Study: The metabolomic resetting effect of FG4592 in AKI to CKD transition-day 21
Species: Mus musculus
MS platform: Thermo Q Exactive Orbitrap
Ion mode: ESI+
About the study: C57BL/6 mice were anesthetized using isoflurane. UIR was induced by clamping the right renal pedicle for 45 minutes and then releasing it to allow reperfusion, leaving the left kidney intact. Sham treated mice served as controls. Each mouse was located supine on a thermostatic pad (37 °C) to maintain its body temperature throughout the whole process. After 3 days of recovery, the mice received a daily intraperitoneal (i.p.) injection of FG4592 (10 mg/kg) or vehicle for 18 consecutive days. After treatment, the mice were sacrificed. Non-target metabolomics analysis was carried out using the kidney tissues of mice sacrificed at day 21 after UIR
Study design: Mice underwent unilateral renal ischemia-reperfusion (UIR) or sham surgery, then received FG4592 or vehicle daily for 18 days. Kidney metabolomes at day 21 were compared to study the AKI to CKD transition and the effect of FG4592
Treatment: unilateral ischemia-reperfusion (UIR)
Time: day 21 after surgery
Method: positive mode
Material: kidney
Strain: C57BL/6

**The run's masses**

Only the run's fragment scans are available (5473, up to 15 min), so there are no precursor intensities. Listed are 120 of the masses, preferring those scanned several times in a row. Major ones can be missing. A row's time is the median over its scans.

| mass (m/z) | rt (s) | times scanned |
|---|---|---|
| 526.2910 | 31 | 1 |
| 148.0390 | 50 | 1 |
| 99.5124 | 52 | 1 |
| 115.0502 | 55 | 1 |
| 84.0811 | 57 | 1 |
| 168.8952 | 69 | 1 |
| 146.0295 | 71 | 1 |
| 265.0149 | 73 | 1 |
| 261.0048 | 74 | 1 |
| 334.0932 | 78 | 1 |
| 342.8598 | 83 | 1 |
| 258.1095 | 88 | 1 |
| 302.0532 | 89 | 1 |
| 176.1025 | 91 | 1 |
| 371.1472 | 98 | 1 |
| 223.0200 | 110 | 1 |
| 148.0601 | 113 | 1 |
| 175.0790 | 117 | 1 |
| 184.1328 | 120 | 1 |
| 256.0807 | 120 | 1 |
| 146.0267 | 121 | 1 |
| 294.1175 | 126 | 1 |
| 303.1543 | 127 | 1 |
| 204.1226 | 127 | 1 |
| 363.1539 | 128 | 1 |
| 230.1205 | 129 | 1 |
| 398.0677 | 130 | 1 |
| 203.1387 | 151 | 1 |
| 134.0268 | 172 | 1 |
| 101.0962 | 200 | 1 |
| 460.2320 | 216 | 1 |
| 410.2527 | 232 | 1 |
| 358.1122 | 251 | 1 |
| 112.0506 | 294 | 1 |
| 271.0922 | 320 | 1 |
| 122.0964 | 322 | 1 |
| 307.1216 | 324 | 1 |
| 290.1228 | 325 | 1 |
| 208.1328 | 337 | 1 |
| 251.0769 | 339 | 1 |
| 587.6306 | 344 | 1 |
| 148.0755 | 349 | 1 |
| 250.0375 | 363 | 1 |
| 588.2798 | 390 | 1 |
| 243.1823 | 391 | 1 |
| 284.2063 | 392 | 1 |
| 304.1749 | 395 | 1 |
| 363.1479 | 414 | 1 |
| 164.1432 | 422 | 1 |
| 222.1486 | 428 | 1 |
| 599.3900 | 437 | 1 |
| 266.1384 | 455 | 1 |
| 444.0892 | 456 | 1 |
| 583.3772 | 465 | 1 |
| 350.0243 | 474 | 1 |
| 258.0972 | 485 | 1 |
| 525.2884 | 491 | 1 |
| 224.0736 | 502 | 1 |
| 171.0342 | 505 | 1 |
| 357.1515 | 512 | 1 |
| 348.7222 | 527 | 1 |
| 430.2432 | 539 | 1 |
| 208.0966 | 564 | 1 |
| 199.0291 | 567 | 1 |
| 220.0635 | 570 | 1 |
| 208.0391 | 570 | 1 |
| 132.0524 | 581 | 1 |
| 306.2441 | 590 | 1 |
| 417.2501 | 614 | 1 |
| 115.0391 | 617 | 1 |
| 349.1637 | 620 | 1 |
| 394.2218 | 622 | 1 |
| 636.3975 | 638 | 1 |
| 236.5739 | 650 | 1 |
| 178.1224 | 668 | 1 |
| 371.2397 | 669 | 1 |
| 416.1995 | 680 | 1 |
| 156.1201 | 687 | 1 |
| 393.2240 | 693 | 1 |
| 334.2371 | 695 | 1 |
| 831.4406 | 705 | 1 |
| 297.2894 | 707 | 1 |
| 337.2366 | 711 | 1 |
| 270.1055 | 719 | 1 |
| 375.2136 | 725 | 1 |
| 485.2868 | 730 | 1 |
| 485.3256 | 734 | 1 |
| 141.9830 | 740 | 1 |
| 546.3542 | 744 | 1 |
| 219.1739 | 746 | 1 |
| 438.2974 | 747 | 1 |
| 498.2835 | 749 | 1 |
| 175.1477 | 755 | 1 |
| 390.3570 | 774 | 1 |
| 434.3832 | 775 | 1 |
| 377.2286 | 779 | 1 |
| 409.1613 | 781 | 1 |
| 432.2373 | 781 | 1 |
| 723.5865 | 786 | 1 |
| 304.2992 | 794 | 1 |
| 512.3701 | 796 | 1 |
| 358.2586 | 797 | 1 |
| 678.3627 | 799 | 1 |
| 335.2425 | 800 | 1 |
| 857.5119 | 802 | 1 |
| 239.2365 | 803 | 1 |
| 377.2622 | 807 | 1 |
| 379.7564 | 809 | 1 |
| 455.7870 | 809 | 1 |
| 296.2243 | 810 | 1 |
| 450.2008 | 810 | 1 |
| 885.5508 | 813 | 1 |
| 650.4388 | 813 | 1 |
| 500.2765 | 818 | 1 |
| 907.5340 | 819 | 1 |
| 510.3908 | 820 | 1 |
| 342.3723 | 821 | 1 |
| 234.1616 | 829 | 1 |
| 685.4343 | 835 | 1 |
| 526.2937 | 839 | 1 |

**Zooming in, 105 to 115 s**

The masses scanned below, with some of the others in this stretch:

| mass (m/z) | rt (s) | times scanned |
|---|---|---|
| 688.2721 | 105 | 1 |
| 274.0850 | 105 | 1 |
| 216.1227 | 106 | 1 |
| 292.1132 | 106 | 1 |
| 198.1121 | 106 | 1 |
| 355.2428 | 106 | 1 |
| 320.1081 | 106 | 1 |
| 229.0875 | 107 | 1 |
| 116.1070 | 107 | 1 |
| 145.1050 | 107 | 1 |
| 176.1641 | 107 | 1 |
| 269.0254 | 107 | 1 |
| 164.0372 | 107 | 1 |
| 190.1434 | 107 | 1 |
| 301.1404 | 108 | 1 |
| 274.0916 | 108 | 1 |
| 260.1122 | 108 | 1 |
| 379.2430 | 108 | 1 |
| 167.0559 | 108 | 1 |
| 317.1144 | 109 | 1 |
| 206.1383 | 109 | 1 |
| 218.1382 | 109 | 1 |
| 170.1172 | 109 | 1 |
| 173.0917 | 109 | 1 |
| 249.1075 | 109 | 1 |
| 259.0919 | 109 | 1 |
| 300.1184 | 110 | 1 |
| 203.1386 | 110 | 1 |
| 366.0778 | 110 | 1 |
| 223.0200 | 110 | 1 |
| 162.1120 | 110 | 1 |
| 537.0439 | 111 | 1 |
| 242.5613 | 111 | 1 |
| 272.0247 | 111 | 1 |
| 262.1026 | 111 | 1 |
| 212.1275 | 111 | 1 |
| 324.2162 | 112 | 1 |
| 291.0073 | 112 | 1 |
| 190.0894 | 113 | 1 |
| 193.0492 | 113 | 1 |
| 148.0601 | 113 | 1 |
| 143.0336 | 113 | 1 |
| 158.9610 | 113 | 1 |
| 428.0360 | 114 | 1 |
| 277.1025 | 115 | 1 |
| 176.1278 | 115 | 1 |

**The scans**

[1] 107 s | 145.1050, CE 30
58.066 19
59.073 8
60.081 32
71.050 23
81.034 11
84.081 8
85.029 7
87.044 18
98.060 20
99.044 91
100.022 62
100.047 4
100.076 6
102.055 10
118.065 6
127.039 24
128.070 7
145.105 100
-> Composition C7H14NO2+; not identified further. What was isolated is the M+1 isotope of that ion. The spectrum may be mixed.

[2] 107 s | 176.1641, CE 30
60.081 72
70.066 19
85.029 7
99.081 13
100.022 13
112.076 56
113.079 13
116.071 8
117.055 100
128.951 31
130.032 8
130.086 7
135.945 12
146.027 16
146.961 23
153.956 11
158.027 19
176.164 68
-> Best ion formula, uncertain: C9H22NO2+. The spectrum may be mixed.

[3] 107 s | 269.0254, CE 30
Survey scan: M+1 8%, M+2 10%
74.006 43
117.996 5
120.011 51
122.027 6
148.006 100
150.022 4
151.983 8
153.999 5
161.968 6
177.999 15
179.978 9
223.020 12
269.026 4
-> Composition C7H13N2O5S2+; not identified further. Likely class: Carboxylic acids and derivatives.
Peak formulas, by exact mass:
- 74.006 C2H4NS+
- 117.996 C3H4NO2S+
- 120.011 C3H6NO2S+
- 122.027 C3H8NO2S+
- 148.006 C4H6NO3S+
- 151.983 C3H6NO2S2+
- 153.999 C3H8NO2S2+
- 161.968 C4H4NO2S2+
- 177.999 C5H8NO2S2+
- 179.978 C4H6NO3S2+
- 223.020 C6H11N2O3S2+
- 269.026 C7H13N2O5S2+ precursor

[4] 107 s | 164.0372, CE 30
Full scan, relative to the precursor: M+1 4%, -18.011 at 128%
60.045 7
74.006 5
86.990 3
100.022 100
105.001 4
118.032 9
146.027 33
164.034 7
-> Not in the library, but it fragments like 3-hydroxypropionyl glycine (O=C(O)CNC(=O)CCO) offset by +15.9772 = +S -O. 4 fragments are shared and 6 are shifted. Likely C5H9NO3S, observed as [M+H]+. Treat the relationship as a lead only.
Peak formulas, by exact mass:
- 86.990 C3H3OS+
- 100.022 C4H6NS+
- 105.001 C3H5O2S+
- 118.032 C4H8NOS+
- 146.027 C5H8NO2S+

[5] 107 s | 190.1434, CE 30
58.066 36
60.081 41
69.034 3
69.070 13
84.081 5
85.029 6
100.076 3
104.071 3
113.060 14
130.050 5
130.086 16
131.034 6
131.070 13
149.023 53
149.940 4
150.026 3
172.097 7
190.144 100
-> Best ion formula, uncertain: C9H20NO3+. The spectrum may be mixed.
Peak formulas, by exact mass:
- 58.066 C3H8N+
- 60.081 C3H10N+
- 69.034 C4H5O+
- 69.070 C5H9+
- 84.081 C5H10N+
- 85.029 C4H5O2+
- 100.076 C5H10NO+
- 104.071 C4H10NO2+
- 113.060 C6H9O2+
- 130.086 C6H12NO2+
- 131.070 C6H11O3+
- 190.144 C9H20NO3+ precursor

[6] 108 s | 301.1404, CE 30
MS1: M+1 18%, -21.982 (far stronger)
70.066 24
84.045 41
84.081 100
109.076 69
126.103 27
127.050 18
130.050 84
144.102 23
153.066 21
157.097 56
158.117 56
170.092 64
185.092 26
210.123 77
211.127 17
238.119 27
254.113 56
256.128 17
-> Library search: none. Formula: undetermined. Small ions: 153.066 C7H9N2O2+, 144.102 C7H14NO2+, 130.050 C5H8NO3+, 127.050 C5H7N2O2+, 126.103 C6H12N3+, 109.076 C6H9N2+, 84.081 C5H10N+, 84.045 C4H6NO+, 70.066 C4H8N+.

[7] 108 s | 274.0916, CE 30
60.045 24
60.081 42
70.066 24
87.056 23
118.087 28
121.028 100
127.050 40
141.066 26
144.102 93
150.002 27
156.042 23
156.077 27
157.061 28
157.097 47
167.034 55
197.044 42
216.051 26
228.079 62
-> Best ion formula, uncertain: C11H16NO7+. The spectrum may be mixed.
Chance of each structure for C11H17NO8 [M+H-H2O]+:
- 5-N-Acetyl-2-deoxy-2,3-didehydro-neuraminic acid, CC(=O)NC1C(O)C=C(C(=O)O)OC1C(O)C(O)CO 0.30
- not listed 0.70
Peak formulas, by exact mass:
- 60.045 C2H6NO+
- 60.081 C3H10N+
- 70.066 C4H8N+
- 118.087 C5H12NO2+
- 121.028 C7H5O2+
- 144.102 C7H14NO2+
- 156.042 C7H8O4+•
- 167.034 C8H7O4+
- 197.044 C9H9O5+
- 216.051 C8H10NO6+

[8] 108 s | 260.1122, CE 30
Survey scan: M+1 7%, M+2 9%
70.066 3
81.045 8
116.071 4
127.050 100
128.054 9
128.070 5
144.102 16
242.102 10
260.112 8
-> Composition C11H18NO6+; not identified further. A better scan would help confirm this. Some main peaks are unassigned, so the spectrum may be mixed.

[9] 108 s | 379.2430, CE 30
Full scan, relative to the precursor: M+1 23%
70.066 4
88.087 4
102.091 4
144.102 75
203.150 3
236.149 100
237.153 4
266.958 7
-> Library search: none. Ranked ion formulas (unconfirmed): C17H35N2O7+ 0.66. Assuming C17H35N2O7+: assigned product ions: 236.149 C10H22NO5+, 144.102 C7H14NO2+.

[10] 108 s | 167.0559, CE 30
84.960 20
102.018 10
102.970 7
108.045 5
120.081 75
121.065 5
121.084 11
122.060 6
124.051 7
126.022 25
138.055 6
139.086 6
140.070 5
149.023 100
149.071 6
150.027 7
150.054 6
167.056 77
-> Likely formula C6H6N4O2 ([M+H]+, ion C6H7N4O2+). The spectrum may be mixed.

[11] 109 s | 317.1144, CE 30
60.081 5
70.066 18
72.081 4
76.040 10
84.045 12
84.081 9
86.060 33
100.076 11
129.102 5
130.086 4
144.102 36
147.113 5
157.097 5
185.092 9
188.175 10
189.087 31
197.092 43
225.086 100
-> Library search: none. Formula: undetermined. Small ions: 100.076 C5H10NO+, 86.060 C4H8NO+, 84.081 C5H10N+, 84.045 C4H6NO+, 76.040 C2H6NO2+, 70.066 C4H8N+, 60.081 C3H10N+.

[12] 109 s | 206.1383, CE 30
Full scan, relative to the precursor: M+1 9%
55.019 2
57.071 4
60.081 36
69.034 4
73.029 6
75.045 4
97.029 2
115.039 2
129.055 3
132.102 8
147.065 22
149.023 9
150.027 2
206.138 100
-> Composition C9H20NO4+; not identified further.
Peak formulas, by exact mass:
- 55.019 C3H3O+
- 57.071 C4H9+
- 60.081 C3H10N+
- 69.034 C4H5O+
- 73.029 C3H5O2+
- 75.045 C3H7O2+
- 97.029 C5H5O2+
- 129.055 C6H9O3+
- 132.102 C6H14NO2+
- 147.065 C6H11O4+
- 206.138 C9H20NO4+ precursor

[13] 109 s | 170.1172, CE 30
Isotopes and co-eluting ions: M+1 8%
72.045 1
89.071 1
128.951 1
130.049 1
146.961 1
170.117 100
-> Best ion formula, uncertain: C9H16NO2+. A better scan would help confirm this.

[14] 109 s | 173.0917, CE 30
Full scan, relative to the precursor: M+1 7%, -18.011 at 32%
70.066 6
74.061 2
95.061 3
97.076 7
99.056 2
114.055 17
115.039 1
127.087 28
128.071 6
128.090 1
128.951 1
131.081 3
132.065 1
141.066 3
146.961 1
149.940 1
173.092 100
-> Likely formula C7H12N2O3 ([M+H]+, ion C7H13N2O3+).
Peak formulas, by exact mass:
- 70.066 C4H8N+
- 74.061 C3H8NO+
- 95.061 C5H7N2+
- 97.076 C5H9N2+
- 99.056 C4H7N2O+
- 114.055 C5H8NO2+
- 115.039 C5H7O3+
- 127.087 C6H11N2O+
- 128.071 C6H10NO2+
- 131.081 C5H11N2O2+
- 132.065 C5H10NO3+
- 141.066 C6H9N2O2+
- 173.092 C7H13N2O3+ precursor

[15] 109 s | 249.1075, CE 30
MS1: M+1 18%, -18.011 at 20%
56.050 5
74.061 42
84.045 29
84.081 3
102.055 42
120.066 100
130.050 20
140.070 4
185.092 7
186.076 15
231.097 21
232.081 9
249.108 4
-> [M+H]+ of C9H16N2O6, probably gamma-glutamylthreonine, CC(O)C(NC(=O)CCC(N)C(=O)O)C(=O)O. Likely class: Carboxylic acids and derivatives.
Chance of each structure for C9H16N2O6 [M+H]+:
- gamma-glutamylthreonine, CC(O)C(NC(=O)CCC(N)C(=O)O)C(=O)O 0.77
- not listed 0.23
Peak formulas, by exact mass:
- 56.050 C3H6N+
- 74.061 C3H8NO+
- 84.045 C4H6NO+
- 102.055 C4H8NO2+ (piece *CCC(N)C(=O)O)
- 120.066 C4H10NO3+ (piece *NC(C(=O)O)C(C)O)
- 130.050 C5H8NO3+ (piece *C(=O)CCC(N)C(=O)O)
- 140.070 C7H10NO2+
- 185.092 C8H13N2O3+
- 186.076 C8H12NO4+
- 231.097 C9H15N2O5+
- 232.081 C9H14NO6+
- 249.108 C9H17N2O6+ precursor

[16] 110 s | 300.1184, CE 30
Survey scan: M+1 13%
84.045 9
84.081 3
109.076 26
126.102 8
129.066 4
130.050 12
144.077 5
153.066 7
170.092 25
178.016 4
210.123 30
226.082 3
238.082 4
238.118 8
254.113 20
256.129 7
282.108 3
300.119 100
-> Likely Cn1cncc1CC(NC(CCC(=O)O)C(=O)O)C(=O)O or a close isomer (C12H17N3O6, [M+H]+). Likely class: Carboxylic acids and derivatives.
Chance of each structure for C12H17N3O6 [M+H]+:
- Cn1cncc1CC(NC(CCC(=O)O)C(=O)O)C(=O)O 0.27
- not listed 0.73
Peak formulas, by exact mass:
- 84.045 C4H6NO+
- 84.081 C5H10N+
- 109.076 C6H9N2+
- 126.102 C6H12N3+
- 129.066 C5H9N2O2+
- 130.050 C5H8NO3+
- 144.077 C5H10N3O2+
- 153.066 C7H9N2O2+
- 170.092 C7H12N3O2+
- 210.123 C10H16N3O2+
- 226.082 C9H12N3O4+
- 238.082 C10H12N3O4+
- 282.108 C12H16N3O5+
- 300.119 C12H18N3O6+ precursor

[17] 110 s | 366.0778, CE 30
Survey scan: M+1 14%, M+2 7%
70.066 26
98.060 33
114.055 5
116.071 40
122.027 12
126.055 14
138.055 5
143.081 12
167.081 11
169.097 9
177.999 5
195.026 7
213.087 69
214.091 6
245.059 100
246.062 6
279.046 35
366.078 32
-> Best ion formula, uncertain: C12H20N3O6S2+.
Peak formulas, by exact mass:
- 70.066 C4H8N+
- 98.060 C5H8NO+
- 114.055 C5H8NO2+
- 116.071 C5H10NO2+
- 122.027 C3H8NO2S+
- 126.055 C6H8NO2+
- 138.055 C7H8NO2+
- 143.081 C6H11N2O2+
- 167.081 C8H11N2O2+
- 169.097 C8H13N2O2+
- 177.999 C5H8NO2S2+
- 195.026 C5H11N2O2S2+
- 213.087 C9H13N2O4+
- 245.059 C9H13N2O4S+
- 279.046 C9H15N2O4S2+
- 366.078 C12H20N3O6S2+ precursor

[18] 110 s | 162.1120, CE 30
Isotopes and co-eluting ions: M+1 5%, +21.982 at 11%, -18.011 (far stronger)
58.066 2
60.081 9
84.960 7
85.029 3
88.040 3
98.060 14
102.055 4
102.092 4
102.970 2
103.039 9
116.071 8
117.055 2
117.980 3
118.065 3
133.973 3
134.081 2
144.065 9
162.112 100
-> Best ion formula, uncertain: C7H16NO3+.
Peak formulas, by exact mass:
- 58.066 C3H8N+
- 60.081 C3H10N+
- 85.029 C4H5O2+
- 88.040 C3H6NO2+
- 98.060 C5H8NO+
- 102.055 C4H8NO2+
- 102.092 C5H12NO+
- 103.039 C4H7O3+
- 116.071 C5H10NO2+
- 117.055 C5H9O3+
- 134.081 C5H12NO3+
- 162.112 C7H16NO3+ precursor

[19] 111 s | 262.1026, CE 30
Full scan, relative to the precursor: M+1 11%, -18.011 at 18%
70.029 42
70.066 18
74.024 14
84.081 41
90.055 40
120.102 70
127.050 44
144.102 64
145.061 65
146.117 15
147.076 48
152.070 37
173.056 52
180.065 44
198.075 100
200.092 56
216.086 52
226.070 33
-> Likely formula C9H15N3O6 ([M+H]+, ion C9H16N3O6+).
Peak formulas, by exact mass:
- 70.029 C3H4NO+
- 70.066 C4H8N+
- 74.024 C2H4NO2+
- 84.081 C5H10N+
- 90.055 C3H8NO2+
- 120.102 C5H14NO2+
- 127.050 C5H7N2O2+
- 144.102 C7H14NO2+
- 145.061 C5H9N2O3+
- 146.117 C7H16NO2+
- 147.076 C5H11N2O3+
- 152.070 C8H10NO2+
- 173.056 C6H9N2O4+

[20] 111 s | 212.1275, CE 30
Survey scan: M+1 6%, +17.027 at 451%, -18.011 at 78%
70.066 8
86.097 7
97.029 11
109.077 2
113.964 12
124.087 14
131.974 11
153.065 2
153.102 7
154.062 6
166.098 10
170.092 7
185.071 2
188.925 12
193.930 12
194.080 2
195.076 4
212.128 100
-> Best ion formula, uncertain: C11H18NO3+. Another ion of the same compound would help confirm this.

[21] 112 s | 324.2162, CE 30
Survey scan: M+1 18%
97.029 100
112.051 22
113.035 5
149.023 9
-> Best ion formula, uncertain: C18H30NO4+. This spectrum alone may not be enough to confirm it.
Chance of each structure for C18H26O4 [M+NH4]+:
- Dipentyl phthalate, CCCCCOC(=O)c1ccccc1C(=O)OCCCCC 0.28
- not listed 0.72
Peak formulas, by exact mass:
- 97.029 C5H5O2+
- 149.023 C8H5O3+

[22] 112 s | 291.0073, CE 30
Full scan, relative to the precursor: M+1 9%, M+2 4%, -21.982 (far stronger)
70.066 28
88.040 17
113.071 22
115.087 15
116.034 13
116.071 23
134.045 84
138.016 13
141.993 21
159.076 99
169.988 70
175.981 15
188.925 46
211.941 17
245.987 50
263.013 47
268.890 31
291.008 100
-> Likely formula C7H12N2O5S2 ([M+Na]+, ion C7H12N2NaO5S2+). Another ion of the same compound would help confirm this.
Peak formulas, by exact mass:
- 70.066 C4H8N+
- 88.040 C3H6NO2+
- 113.071 C5H9N2O+
- 115.087 C5H11N2O+
- 116.034 C4H6NO3+
- 116.071 C5H10NO2+
- 134.045 C4H8NO4+
- 138.016 C4H5NNaO3+
- 141.993 C3H5NNaO2S+
- 159.076 C6H11N2O3+
- 169.988 C4H5NNaO3S+
- 175.981 C3H7NNaO2S2+
- 245.987 C6H9NNaO4S2+
- 263.013 C6H12N2NaO4S2+
- 291.008 C7H12N2NaO5S2+ precursor

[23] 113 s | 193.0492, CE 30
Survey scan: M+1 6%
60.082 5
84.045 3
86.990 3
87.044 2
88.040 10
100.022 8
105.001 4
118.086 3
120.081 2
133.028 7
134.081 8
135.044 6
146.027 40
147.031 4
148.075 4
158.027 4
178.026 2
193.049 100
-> Composition C10H9O4+; not identified further. Another ion of the same compound would help confirm this.

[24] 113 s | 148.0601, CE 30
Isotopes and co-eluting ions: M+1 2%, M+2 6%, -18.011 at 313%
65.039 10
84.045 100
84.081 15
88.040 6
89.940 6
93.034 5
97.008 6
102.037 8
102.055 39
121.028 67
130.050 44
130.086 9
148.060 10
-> [M+H]+ of C5H9NO4, probably glutamic acid, NC(CCC(=O)O)C(=O)O. Likely class: Carboxylic acids and derivatives.
Chance of each structure for C5H9NO4 [M+H]+:
- glutamic acid, NC(CCC(=O)O)C(=O)O 0.87
- not listed 0.13
Peak formulas, by exact mass:
- 84.045 C4H6NO+
- 88.040 C3H6NO2+
- 102.055 C4H8NO2+
- 130.050 C5H8NO3+
- 148.060 C5H10NO4+ precursor

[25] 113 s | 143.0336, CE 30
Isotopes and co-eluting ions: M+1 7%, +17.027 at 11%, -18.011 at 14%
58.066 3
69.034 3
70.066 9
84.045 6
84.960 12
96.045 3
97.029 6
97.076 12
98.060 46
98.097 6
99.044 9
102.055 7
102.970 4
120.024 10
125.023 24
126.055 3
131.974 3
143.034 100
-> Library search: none. Formula: undetermined. Mass differences fit H2O to 125.023, CO2 to 99.044, CH2O2 to 97.029. Small ions: 125.023 C6H5O3+, 99.044 C5H7O2+, 97.029 C5H5O2+, 69.034 C4H5O+.

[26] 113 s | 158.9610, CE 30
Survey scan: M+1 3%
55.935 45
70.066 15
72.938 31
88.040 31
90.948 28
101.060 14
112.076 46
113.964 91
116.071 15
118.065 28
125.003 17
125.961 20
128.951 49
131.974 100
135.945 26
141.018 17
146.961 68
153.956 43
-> Likely inorganic or metal-containing ion.

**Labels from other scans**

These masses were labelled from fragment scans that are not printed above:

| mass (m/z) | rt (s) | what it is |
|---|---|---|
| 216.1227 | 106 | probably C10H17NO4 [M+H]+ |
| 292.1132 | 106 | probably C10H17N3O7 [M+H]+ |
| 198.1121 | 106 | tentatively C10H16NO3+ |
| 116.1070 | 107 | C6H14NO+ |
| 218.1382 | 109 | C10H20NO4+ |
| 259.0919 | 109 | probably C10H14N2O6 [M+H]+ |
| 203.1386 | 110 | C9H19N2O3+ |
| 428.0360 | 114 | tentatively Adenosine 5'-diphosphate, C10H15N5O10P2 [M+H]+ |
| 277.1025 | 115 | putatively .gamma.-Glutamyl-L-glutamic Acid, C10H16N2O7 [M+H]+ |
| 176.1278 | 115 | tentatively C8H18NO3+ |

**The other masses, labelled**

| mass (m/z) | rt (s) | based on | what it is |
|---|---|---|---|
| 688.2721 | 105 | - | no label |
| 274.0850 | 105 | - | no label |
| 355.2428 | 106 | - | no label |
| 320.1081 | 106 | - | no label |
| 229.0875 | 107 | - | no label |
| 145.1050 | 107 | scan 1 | perhaps an isotope peak of C7H14NO2+ |
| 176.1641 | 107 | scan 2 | tentatively C9H22NO2+ (the spectrum may be mixed) |
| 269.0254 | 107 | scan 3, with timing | probably [M+H]+ of the molecule that gives 291.0073 (C7H12N2O5S2) |
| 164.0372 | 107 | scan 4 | probably C5H9NO3S [M+H]+ |
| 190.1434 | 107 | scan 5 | tentatively C9H20NO3+ (the spectrum may be mixed) |
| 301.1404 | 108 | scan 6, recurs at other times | no label (perhaps background, or a peak's tail) |
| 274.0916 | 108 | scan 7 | tentatively C11H16NO7+ (the spectrum may be mixed) |
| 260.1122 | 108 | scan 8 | probably C11H18NO6+ (the spectrum may be mixed) |
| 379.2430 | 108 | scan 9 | no label |
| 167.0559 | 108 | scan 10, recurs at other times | probably C6H6N4O2 [M+H]+ (the spectrum may be mixed) (perhaps background, or a peak's tail) |
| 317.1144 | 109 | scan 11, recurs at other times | no label (perhaps background, or a peak's tail) |
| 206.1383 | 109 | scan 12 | C9H20NO4+ |
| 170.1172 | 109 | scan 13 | tentatively C9H16NO2+ |
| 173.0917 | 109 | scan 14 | probably C7H12N2O3 [M+H]+ |
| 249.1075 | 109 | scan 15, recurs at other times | likely gamma-glutamylthreonine, C9H16N2O6 [M+H]+ (perhaps background, or a peak's tail) |
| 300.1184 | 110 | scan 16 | likely Cn1cncc1CC(NC(CCC(=O)O)C(=O)O)C(=O)O or an isomer, C12H17N3O6 [M+H]+ |
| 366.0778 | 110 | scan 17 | tentatively C12H20N3O6S2+ |
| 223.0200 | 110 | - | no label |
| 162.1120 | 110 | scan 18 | tentatively C7H16NO3+ |
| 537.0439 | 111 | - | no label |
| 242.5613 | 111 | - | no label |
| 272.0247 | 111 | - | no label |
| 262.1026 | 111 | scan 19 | probably C9H15N3O6 [M+H]+ |
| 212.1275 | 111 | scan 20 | tentatively C11H18NO3+ |
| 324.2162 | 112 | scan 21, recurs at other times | tentatively C18H30NO4+ (perhaps background, or a peak's tail) |
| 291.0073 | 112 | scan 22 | probably C7H12N2O5S2 [M+Na]+ |
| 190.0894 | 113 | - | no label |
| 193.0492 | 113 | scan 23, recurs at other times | probably C10H9O4+ (perhaps background, or a peak's tail) |
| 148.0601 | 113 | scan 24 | likely glutamic acid, C5H9NO4 [M+H]+ |
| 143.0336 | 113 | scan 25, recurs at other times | no label (perhaps background, or a peak's tail) |
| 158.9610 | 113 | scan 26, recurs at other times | probably an inorganic or metal-containing ion (perhaps background, or a peak's tail) |

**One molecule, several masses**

- At 112 s, 2 masses probably come from one molecule, C7H12N2O5S2: 291.0073 [M+Na]+ and 269.0254 [M+H]+.